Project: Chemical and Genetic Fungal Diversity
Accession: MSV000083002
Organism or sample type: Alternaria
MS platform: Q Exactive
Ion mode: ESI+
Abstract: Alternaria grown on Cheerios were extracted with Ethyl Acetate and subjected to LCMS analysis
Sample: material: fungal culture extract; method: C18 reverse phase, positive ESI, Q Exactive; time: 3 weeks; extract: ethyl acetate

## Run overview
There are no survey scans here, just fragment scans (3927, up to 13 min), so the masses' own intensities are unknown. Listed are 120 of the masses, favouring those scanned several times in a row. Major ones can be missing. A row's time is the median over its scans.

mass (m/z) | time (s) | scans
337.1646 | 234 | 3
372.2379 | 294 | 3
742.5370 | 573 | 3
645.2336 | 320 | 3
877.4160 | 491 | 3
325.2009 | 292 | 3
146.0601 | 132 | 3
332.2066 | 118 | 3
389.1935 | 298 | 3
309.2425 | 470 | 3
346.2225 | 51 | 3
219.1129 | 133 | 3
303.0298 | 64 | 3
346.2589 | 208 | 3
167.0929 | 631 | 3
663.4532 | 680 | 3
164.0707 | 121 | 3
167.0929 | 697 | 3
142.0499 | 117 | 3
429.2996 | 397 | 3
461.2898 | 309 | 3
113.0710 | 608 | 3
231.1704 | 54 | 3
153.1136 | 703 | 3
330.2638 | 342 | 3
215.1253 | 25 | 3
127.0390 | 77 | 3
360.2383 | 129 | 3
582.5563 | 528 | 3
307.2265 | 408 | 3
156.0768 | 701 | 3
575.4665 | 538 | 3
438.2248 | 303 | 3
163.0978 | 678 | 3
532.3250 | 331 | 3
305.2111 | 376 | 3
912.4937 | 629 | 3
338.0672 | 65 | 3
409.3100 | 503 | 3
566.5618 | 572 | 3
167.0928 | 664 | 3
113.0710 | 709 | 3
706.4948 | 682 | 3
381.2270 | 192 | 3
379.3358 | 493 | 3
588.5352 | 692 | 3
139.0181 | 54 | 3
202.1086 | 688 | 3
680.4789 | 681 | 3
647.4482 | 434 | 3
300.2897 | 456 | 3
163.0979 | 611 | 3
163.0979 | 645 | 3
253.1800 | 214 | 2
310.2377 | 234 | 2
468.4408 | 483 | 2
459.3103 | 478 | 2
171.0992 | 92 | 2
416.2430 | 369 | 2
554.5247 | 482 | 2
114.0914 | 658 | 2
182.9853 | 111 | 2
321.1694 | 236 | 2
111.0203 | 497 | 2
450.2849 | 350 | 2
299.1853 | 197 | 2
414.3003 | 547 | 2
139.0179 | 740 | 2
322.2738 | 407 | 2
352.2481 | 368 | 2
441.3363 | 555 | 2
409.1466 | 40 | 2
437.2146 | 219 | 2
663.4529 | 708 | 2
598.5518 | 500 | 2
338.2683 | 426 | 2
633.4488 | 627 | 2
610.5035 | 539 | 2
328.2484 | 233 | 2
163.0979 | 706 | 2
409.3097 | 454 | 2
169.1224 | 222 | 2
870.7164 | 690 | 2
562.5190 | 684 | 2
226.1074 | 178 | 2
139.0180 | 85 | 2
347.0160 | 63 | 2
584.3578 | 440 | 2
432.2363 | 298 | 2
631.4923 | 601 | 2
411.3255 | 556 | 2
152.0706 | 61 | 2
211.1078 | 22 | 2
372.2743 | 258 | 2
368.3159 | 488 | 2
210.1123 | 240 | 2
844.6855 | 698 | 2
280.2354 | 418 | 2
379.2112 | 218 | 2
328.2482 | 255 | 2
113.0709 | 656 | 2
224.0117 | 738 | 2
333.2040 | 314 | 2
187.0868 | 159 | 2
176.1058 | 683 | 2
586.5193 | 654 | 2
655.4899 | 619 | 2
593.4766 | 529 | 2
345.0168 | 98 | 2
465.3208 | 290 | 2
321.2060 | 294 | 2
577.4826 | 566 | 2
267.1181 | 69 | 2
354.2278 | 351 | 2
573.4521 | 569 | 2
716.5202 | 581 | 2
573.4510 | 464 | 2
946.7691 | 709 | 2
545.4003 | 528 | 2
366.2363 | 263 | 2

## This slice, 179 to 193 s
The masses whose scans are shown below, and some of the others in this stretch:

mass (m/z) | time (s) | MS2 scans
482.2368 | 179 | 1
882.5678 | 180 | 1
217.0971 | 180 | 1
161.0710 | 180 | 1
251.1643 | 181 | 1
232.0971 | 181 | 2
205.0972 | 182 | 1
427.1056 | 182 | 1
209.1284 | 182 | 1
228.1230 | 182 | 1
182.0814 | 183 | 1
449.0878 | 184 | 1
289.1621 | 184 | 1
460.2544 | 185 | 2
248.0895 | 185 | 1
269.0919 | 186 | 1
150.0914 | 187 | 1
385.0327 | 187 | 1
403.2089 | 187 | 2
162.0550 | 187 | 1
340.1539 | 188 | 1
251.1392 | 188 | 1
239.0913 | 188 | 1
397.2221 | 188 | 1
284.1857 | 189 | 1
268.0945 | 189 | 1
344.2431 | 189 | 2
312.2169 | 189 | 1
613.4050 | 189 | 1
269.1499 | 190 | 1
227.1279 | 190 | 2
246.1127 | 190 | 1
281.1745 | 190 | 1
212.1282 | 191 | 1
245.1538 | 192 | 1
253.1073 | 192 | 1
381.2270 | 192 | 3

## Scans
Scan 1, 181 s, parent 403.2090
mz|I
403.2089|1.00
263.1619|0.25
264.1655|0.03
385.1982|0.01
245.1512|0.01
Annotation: C21H32NaO6+; most likely C21H32O6 as [M+Na]+. No structure assigned.
Peaks:
- 245.1512: C14H22NaO2+
- 263.1619: C14H24NaO3+
- 385.1982: C21H30NaO5+ loss of H2O
- 403.2089: C21H32NaO6+ (precursor)

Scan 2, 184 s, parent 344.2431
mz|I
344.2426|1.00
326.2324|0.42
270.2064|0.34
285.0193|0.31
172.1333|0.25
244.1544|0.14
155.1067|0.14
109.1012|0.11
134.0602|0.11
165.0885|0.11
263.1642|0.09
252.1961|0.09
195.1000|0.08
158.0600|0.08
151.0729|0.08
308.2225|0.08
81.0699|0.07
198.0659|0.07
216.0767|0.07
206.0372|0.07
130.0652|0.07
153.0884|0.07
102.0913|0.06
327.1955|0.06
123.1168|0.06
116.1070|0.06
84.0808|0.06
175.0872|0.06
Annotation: Tentative composition C18H34NO5+. This scan alone may not settle the call.
Peaks:
- 81.0699: C6H9+
- 84.0808: C5H10N+
- 102.0913: C5H12NO+
- 109.1012: C8H13+
- 116.1070: C6H14NO+
- 123.1168: C9H15+
- 130.0652: C9H8N+
- 134.0602: C8H8NO+
- 155.1067: C9H15O2+
- 158.0600: C10H8NO+
- 172.1333: C9H18NO2+
- 244.1544: C12H22NO4+
- 252.1961: C15H26NO2+ loss of C3H8O3
- 263.1642: C16H23O3+
- 270.2064: C15H28NO3+ loss of C3H6O2
- 308.2225: C18H30NO3+ loss of 2 H2O
- 326.2324: C18H32NO4+ loss of H2O
- 344.2426: C18H34NO5+ (precursor)

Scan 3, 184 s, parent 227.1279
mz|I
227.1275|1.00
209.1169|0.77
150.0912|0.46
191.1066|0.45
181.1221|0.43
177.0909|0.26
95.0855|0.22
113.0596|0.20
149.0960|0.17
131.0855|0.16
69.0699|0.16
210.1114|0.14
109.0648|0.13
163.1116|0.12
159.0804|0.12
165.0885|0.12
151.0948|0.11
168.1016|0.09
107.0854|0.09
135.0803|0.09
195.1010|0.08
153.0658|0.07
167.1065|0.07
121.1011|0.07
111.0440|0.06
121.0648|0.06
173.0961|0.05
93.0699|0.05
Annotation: C12H19O4+; most likely C12H18O4 as [M+H]+. No structure assigned.
Peaks:
- 69.0699: C5H9+
- 93.0699: C7H9+
- 95.0855: C7H11+
- 107.0854: C8H11+
- 109.0648: C7H9O+
- 111.0440: C6H7O2+
- 113.0596: C6H9O2+
- 121.0648: C8H9O+
- 131.0855: C10H11+
- 135.0803: C9H11O+ loss of C3H8O3
- 149.0960: C10H13O+ loss of C2H6O3
- 159.0804: C11H11O+
- 163.1116: C11H15O+ loss of CH2O2 + H2O
- 167.1065: C10H15O2+ loss of C2H4O2
- 173.0961: C12H13O+ loss of 3 H2O
- 177.0909: C11H13O2+
- 181.1221: C11H17O2+ loss of CH2O2
- 191.1066: C12H15O2+ loss of 2 H2O
- 195.1010: C11H15O3+ loss of CH4O
- 209.1169: C12H17O3+ loss of H2O
- 227.1275: C12H19O4+ (precursor)

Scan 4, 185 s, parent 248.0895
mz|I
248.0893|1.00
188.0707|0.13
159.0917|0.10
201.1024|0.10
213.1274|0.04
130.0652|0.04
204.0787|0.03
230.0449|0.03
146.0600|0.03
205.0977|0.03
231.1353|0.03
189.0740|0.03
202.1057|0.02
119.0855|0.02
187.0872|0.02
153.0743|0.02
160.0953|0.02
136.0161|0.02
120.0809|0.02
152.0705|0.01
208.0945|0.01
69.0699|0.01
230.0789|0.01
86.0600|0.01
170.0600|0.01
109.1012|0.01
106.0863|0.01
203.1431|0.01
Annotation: The ion is C11H15NNaO4+. This ion alone may not settle the call.

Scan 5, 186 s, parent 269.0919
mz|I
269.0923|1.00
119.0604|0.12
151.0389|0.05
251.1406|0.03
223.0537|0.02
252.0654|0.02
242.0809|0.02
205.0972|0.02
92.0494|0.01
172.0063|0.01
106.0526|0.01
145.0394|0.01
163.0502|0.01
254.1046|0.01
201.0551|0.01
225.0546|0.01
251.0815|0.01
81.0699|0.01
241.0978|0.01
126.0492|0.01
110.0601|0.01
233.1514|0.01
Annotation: C15H13N2O3+; most likely C15H12N2O3 as [M+H]+. No structure assigned.
Peaks:
- 92.0494: C6H6N+
- 110.0601: C6H8NO+
- 119.0604: C7H7N2+
- 145.0394: C8H5N2O+
- 151.0389: C8H7O3+
- 163.0502: C8H7N2O2+
- 201.0551: C12H9O3+ loss of C3H4N2
- 225.0546: C14H9O3+ loss of CH4N2
- 241.0978: C14H13N2O2+ loss of CO
- 242.0809: C14H12NO3+ loss of HCN
- 251.0815: C15H11N2O2+ loss of H2O
- 252.0654: C15H10NO3+ loss of NH3
- 269.0923: C15H13N2O3+ (precursor)

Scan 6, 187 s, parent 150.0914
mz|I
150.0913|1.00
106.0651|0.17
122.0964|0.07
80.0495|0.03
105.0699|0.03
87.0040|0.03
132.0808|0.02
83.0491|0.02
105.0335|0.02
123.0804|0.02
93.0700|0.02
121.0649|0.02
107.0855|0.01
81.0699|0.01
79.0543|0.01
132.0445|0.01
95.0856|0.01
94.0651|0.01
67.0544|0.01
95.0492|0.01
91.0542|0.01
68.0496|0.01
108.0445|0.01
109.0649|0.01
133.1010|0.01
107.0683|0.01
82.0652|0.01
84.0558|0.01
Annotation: The ion is C9H12NO+. Possibly formed in the source.
Peaks:
- 67.0544: C5H7+ loss of C4H5NO
- 68.0496: C4H6N+ loss of C5H6O
- 79.0543: C6H7+ loss of C3H5NO
- 80.0495: C5H6N+ loss of C4H6O
- 81.0699: C6H9+ loss of C3H3NO
- 82.0652: C5H8N+ loss of C4H4O
- 83.0491: C5H7O+ loss of C4H5N
- 91.0542: C7H7+ loss of C2H5NO
- 93.0700: C7H9+ loss of C2H3NO
- 94.0651: C6H8N+ loss of C3H4O
- 95.0492: C6H7O+ loss of C3H5N
- 95.0856: C7H11+ loss of C2HNO
- 105.0335: C7H5O+ loss of C2H7N
- 105.0699: C8H9+ loss of CH3NO
- 106.0651: C7H8N+ loss of C2H4O
- 107.0855: C8H11+ loss of HNCO
- 108.0445: C6H6NO+ loss of C3H6
- 109.0649: C7H9O+ loss of C2H3N
- 121.0649: C8H9O+ loss of CH3N
- 122.0964: C8H12N+ loss of CO
- 123.0804: C8H11O+ loss of HCN
- 132.0808: C9H10N+ loss of H2O
- 150.0913: C9H12NO+ (precursor)

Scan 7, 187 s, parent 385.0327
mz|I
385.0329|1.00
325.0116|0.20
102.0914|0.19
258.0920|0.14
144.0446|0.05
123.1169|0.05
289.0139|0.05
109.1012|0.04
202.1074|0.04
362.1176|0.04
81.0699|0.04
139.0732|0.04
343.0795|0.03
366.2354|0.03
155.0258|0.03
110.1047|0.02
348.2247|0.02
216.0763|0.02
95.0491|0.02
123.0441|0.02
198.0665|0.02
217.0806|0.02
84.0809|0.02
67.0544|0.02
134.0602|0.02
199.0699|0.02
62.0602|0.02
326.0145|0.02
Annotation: C14H16Cl2N2NaO5+; most likely C14H16Cl2N2O5 as [M+Na]+. No structure assigned. This ion alone may not settle the call.
Peaks:
- 62.0602: C2H8NO+
- 67.0544: C5H7+
- 81.0699: C6H9+
- 84.0809: C5H10N+
- 95.0491: C6H7O+
- 102.0914: C5H12NO+
- 109.1012: C8H13+
- 123.0441: C7H7O2+
- 123.1169: C9H15+
- 134.0602: C8H8NO+
- 139.0732: C6H12NaO2+
- 144.0446: C9H6NO+
- 155.0258: C8H8ClO+
- 198.0665: C8H14ClNNaO+
- 199.0699: C6H12N2NaO4+
- 202.1074: C9H16NO4+
- 289.0139: C11H11Cl2N2O3+ loss of C3H5NaO2
- 325.0116: C12H12Cl2N2NaO3+ loss of C2H4O2
- 385.0329: C14H16Cl2N2NaO5+ (precursor)

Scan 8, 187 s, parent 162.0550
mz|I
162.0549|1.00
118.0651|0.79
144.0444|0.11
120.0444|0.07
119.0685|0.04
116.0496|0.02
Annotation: The ion is C9H8NO2+. Class: Indoles and derivatives.
Peaks:
- 118.0651: C8H8N+ loss of CO2
- 120.0444: C7H6NO+ loss of C2H2O
- 144.0444: C9H6NO+ loss of H2O
- 162.0549: C9H8NO2+ (precursor)

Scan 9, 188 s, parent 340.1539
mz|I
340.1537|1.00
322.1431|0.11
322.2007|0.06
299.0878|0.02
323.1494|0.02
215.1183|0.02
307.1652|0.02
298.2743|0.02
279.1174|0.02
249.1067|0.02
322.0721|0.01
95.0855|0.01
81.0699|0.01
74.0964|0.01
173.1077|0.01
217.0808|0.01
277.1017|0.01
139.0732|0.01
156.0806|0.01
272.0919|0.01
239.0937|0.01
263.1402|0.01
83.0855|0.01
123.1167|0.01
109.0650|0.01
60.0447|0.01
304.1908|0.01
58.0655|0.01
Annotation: Tentative composition C20H22NO4+. This scan alone may not settle the call.

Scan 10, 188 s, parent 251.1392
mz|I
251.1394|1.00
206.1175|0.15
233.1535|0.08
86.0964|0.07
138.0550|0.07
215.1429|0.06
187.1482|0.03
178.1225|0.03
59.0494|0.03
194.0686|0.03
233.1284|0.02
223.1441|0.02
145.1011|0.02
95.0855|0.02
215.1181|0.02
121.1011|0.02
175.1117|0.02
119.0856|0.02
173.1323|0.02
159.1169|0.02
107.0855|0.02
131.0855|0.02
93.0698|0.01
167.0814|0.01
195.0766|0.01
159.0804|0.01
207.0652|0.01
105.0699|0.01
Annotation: Tentative composition C13H19N2O3+.
Peaks:
- 59.0494: C3H7O+
- 86.0964: C5H12N+
- 93.0698: C7H9+
- 95.0855: C7H11+
- 105.0699: C8H9+
- 107.0855: C8H11+
- 119.0856: C9H11+
- 131.0855: C10H11+
- 138.0550: C7H8NO2+
- 145.1011: C11H13+
- 159.0804: C11H11O+ loss of C2H8N2O2
- 159.1169: C12H15+ loss of CH4N2O3
- 167.0814: C8H11N2O2+ loss of C5H8O
- 175.1117: C12H15O+ loss of CH4N2O2
- 178.1225: C11H16NO+ loss of C2H3NO2
- 194.0686: C9H10N2O3+•
- 195.0766: C9H11N2O3+ loss of C4H8
- 206.1175: C12H16NO2+ loss of CH3NO
- 215.1181: C13H15N2O+ loss of 2 H2O
- 223.1441: C12H19N2O2+ loss of CO
- 233.1284: C13H17N2O2+ loss of H2O
- 251.1394: C13H19N2O3+ (precursor)
Chance of each structure for C13H18N2O3 [M+H]+:
- Heptabarb, CCC1(C2=CCCCCC2)C(=O)NC(=O)NC1=O, p=33%
- CCC1(C2=CCCCC2)C(=O)NC(=O)N(C)C1=O, p=8%
- other, p=59%

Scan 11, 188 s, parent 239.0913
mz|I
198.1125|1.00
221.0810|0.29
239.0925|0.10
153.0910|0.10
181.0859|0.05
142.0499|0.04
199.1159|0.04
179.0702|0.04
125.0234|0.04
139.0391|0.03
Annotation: C12H15O5+; most likely C12H14O5 as [M+H]+. No structure assigned. Much of the strong signal is not assigned to this ion.

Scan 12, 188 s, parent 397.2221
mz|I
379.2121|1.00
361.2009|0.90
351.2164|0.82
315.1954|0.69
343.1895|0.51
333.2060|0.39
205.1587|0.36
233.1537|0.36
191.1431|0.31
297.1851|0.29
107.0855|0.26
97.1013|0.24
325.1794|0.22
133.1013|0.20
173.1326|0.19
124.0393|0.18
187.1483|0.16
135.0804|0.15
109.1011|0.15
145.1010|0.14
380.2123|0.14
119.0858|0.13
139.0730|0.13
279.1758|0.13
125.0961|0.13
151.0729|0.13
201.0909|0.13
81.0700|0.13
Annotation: The ion is C21H33O7+. Class: Prenol lipids.
Peaks:
- 81.0700: C6H9+
- 97.1013: C7H13+
- 107.0855: C8H11+
- 109.1011: C8H13+
- 119.0858: C9H11+
- 125.0961: C8H13O+
- 135.0804: C9H11O+
- 145.1010: C11H13+
- 173.1326: C13H17+
- 187.1483: C14H19+
- 191.1431: C13H19O+
- 201.0909: C13H13O2+
- 205.1587: C14H21O+
- 233.1537: C15H21O2+
- 297.1851: C20H25O2+
- 315.1954: C20H27O3+
- 325.1794: C21H25O3+
- 333.2060: C20H29O4+ loss of CH2O2 + H2O
- 343.1895: C21H27O4+ loss of 3 H2O
- 351.2164: C20H31O5+ loss of CH2O2
- 361.2009: C21H29O5+ loss of 2 H2O
- 379.2121: C21H31O6+ loss of H2O

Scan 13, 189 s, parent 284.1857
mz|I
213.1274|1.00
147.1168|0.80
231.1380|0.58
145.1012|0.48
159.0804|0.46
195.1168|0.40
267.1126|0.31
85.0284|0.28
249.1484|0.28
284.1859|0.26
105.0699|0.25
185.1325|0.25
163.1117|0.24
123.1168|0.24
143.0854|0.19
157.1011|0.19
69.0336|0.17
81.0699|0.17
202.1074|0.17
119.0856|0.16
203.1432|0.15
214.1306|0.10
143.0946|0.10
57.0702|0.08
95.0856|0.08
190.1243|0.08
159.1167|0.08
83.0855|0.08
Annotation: C15H26NO4+; most likely C15H22O4 as [M+NH4]+. No structure assigned.
Peaks:
- 57.0702: C4H9+
- 69.0336: C4H5O+
- 81.0699: C6H9+
- 83.0855: C6H11+
- 85.0284: C4H5O2+
- 95.0856: C7H11+
- 105.0699: C8H9+
- 119.0856: C9H11+
- 123.1168: C9H15+
- 143.0854: C11H11+
- 145.1012: C11H13+
- 157.1011: C12H13+
- 159.1167: C12H15+
- 163.1117: C11H15O+
- 185.1325: C14H17+
- 195.1168: C15H15+
- 202.1074: C9H16NO4+ loss of C6H10
- 203.1432: C14H19O+
- 213.1274: C15H17O+
- 231.1380: C15H19O2+ loss of 2 H2O + NH3
- 249.1484: C15H21O3+ loss of H2O + NH3
- 284.1859: C15H26NO4+ (precursor)

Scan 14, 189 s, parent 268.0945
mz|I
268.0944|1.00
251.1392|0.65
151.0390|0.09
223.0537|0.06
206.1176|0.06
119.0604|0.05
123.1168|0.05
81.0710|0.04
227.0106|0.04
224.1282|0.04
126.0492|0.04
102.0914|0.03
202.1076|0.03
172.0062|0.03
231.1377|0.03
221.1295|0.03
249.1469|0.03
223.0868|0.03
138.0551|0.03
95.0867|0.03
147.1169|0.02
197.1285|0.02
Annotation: Tentative composition C11H19KNO4+. This ion alone may not settle the call.

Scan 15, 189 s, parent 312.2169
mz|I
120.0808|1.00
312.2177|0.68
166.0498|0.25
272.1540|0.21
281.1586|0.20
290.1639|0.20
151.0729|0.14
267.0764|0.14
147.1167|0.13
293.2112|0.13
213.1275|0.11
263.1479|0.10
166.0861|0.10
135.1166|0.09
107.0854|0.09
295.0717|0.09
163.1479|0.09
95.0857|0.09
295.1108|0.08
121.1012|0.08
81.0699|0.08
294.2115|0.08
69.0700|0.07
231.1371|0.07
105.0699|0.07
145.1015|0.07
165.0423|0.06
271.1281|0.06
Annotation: The ion is C17H30NO4+.
Peaks:
- 69.0700: C5H9+
- 81.0699: C6H9+
- 95.0857: C7H11+
- 105.0699: C8H9+
- 107.0854: C8H11+
- 120.0808: C8H10N+
- 145.1015: C11H13+
- 163.1479: C12H19+
- 166.0498: C8H8NO3+
- 166.0861: C9H12NO2+
- 213.1275: C15H17O+
- 231.1371: C15H19O2+
- 312.2177: C17H30NO4+ (precursor)

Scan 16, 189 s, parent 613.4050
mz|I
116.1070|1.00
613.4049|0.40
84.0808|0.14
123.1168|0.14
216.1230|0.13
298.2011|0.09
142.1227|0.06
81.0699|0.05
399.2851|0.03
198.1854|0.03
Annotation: C32H57N2O9+; most likely C32H56N2O9 as [M+H]+. No structure assigned.
Peaks:
- 81.0699: C6H9+
- 84.0808: C5H10N+
- 116.1070: C6H14NO+
- 123.1168: C9H15+
- 142.1227: C8H16NO+
- 216.1230: C10H18NO4+
- 298.2011: C16H28NO4+
- 613.4049: C32H57N2O9+ (precursor)

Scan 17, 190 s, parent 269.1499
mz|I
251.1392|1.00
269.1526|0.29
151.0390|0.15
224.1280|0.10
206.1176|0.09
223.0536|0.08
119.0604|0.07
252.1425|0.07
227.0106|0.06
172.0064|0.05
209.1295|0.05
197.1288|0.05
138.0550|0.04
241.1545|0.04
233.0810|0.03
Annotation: C13H21N2O4+; most likely C13H20N2O4 as [M+H]+. No structure assigned.
Peaks:
- 119.0604: C7H7N2+
- 138.0550: C7H8NO2+
- 151.0390: C8H7O3+
- 197.1288: C10H17N2O2+ loss of C3H4O2
- 206.1176: C12H16NO2+ loss of CH5NO2
- 209.1295: C11H17N2O2+ loss of C2H4O2
- 224.1280: C12H18NO3+ loss of CH3NO
- 241.1545: C12H21N2O3+ loss of CO
- 251.1392: C13H19N2O3+ loss of H2O
- 269.1526: C13H21N2O4+ (precursor)

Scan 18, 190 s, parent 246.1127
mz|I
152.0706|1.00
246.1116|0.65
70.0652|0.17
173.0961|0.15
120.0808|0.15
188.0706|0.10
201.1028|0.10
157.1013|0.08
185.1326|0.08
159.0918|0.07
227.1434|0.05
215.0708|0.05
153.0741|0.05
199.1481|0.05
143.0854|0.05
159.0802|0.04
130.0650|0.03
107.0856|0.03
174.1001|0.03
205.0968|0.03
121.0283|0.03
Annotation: Tentative composition C14H16NO3+. This scan alone may not settle the call.
Peaks:
- 70.0652: C4H8N+
- 120.0808: C8H10N+
- 143.0854: C11H11+
- 152.0706: C8H10NO2+ loss of C6H6O
- 157.1013: C12H13+ loss of C2H3NO3
- 173.0961: C12H13O+ loss of C2H3NO2
- 188.0706: C11H10NO2+ loss of C3H6O
- 215.0708: C13H11O3+ loss of CH5N
- 246.1116: C14H16NO3+ (precursor)

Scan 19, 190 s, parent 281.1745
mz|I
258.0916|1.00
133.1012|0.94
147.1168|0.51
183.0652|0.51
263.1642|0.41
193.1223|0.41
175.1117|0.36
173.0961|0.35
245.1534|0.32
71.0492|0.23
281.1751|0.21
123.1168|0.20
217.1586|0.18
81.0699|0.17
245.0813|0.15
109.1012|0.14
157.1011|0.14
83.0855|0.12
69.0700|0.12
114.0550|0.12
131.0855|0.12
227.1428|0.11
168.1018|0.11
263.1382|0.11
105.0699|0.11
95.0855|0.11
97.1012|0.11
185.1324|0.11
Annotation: C16H25O4+; most likely C16H24O4 as [M+H]+. No structure assigned.
Peaks:
- 69.0700: C5H9+
- 71.0492: C4H7O+
- 81.0699: C6H9+
- 83.0855: C6H11+
- 95.0855: C7H11+
- 97.1012: C7H13+
- 105.0699: C8H9+
- 109.1012: C8H13+
- 123.1168: C9H15+
- 131.0855: C10H11+
- 175.1117: C12H15O+
- 183.0652: C9H11O4+ loss of C7H14
- 185.1324: C14H17+
- 193.1223: C12H17O2+ loss of C4H8O2
- 217.1586: C15H21O+ loss of CH2O2 + H2O
- 227.1428: C16H19O+ loss of 3 H2O
- 245.1534: C16H21O2+ loss of 2 H2O
- 263.1642: C16H23O3+ loss of H2O
- 281.1751: C16H25O4+ (precursor)
Chance of each structure for C16H24O4 [M+H]+:
- CC1CCCC=CC2CC(O)CC2C(O)C=CC(=O)O1, p=12%
- other, p=88%

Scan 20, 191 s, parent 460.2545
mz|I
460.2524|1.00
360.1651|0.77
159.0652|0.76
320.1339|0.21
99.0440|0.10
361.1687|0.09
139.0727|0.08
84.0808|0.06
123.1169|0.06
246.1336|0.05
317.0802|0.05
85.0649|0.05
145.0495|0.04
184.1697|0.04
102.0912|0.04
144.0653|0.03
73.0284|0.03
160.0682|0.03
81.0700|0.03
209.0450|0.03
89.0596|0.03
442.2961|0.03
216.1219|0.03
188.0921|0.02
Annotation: C22H38NO9+; most likely C22H37NO9 as [M+H]+. No structure assigned.
Peaks:
- 73.0284: C3H5O2+
- 84.0808: C5H10N+
- 85.0649: C5H9O+
- 99.0440: C5H7O2+
- 102.0912: C5H12NO+
- 123.1169: C9H15+
- 144.0653: C6H10NO3+
- 145.0495: C6H9O4+
- 159.0652: C7H11O4+
- 184.1697: C11H22NO+
- 246.1336: C11H20NO5+
- 320.1339: C13H22NO8+
- 360.1651: C16H26NO8+
- 460.2524: C22H38NO9+ (precursor)
Chance of each structure for C22H37NO9 [M+H]+:
- COC(=O)CCC(=O)OCCOC(=O)CCC(=O)OCCN1C(C)(C)CC(O)CC1(C)C (in silico), p=18%
- other, p=82%

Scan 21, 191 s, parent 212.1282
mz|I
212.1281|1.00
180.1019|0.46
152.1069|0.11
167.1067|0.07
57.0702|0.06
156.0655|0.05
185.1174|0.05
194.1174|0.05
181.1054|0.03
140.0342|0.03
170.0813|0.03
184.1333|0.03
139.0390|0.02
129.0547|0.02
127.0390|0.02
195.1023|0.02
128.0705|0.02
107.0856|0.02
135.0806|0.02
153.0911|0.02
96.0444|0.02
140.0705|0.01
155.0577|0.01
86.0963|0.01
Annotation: C11H18NO3+; most likely C11H17NO3 as [M+H]+. No structure assigned.
Peaks:
- 57.0702: C4H9+
- 127.0390: C6H7O3+ loss of C5H11N
- 128.0705: C6H10NO2+ loss of C5H8O
- 129.0547: C6H9O3+ loss of C5H9N
- 139.0390: C7H7O3+ loss of C4H11N
- 140.0342: C6H6NO3+ loss of C5H12
- 152.1069: C9H14NO+ loss of C2H4O2
- 156.0655: C7H10NO3+ loss of C4H8
- 167.1067: C10H15O2+ loss of CH3NO
- 170.0813: C8H12NO3+ loss of C3H6
- 180.1019: C10H14NO2+ loss of CH4O
- 184.1333: C10H18NO2+ loss of CO
- 185.1174: C10H17O3+ loss of HCN
- 194.1174: C11H16NO2+ loss of H2O
- 195.1023: C11H15O3+ loss of NH3
- 212.1281: C11H18NO3+ (precursor)

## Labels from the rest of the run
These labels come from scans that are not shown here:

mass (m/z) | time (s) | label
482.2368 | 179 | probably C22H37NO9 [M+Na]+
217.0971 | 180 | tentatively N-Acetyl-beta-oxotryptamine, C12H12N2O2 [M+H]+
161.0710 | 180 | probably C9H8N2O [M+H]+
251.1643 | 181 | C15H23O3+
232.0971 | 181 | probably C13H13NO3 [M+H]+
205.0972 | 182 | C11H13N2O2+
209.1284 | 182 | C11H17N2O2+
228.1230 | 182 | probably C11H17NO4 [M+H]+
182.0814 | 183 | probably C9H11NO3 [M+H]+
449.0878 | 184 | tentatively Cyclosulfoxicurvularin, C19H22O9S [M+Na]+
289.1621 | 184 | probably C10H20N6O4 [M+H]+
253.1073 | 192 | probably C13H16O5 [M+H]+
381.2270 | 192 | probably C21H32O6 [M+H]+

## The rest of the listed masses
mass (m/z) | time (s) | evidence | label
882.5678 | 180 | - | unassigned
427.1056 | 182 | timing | probably [M+H]+ of the molecule that gives 449.0878 (tentatively Cyclosulfoxicurvularin)
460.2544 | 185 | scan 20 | probably C22H37NO9 [M+H]+
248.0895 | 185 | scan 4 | probably C11H15NNaO4+
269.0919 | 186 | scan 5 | probably C15H12N2O3 [M+H]+
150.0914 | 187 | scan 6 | C9H12NO+
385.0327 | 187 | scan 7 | probably C14H16Cl2N2O5 [M+Na]+
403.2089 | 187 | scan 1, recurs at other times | probably C21H32O6 [M+Na]+ (perhaps background, or a peak's tail)
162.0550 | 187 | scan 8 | C9H8NO2+
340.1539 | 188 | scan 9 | tentatively C20H22NO4+
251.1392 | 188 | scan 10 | tentatively C13H19N2O3+
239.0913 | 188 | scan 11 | probably C12H14O5 [M+H]+ (the spectrum may be mixed)
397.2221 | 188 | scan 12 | C21H33O7+
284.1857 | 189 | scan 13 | probably C15H22O4 [M+NH4]+
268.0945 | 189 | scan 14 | tentatively C11H19KNO4+
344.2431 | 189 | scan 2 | tentatively C18H34NO5+
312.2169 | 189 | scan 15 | C17H30NO4+
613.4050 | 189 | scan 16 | probably C32H56N2O9 [M+H]+
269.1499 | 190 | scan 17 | probably C13H20N2O4 [M+H]+
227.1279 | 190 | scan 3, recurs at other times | probably C12H18O4 [M+H]+ (perhaps background, or a peak's tail)
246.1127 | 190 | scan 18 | tentatively C14H16NO3+
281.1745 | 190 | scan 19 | probably C16H24O4 [M+H]+
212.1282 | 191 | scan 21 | probably C11H17NO3 [M+H]+
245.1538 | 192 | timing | probably [M+H-2H2O]+ of the molecule that gives 281.1745 (C16H24O4)

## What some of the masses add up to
- At 184 s, 2 masses probably come from one molecule, tentatively Cyclosulfoxicurvularin (C19H22O9S): 449.0878 [M+Na]+ and 427.1056 [M+H]+.
- At 190 s, 2 masses probably come from one molecule, C16H24O4: 281.1745 [M+H]+ and 245.1538 [M+H-2H2O]+.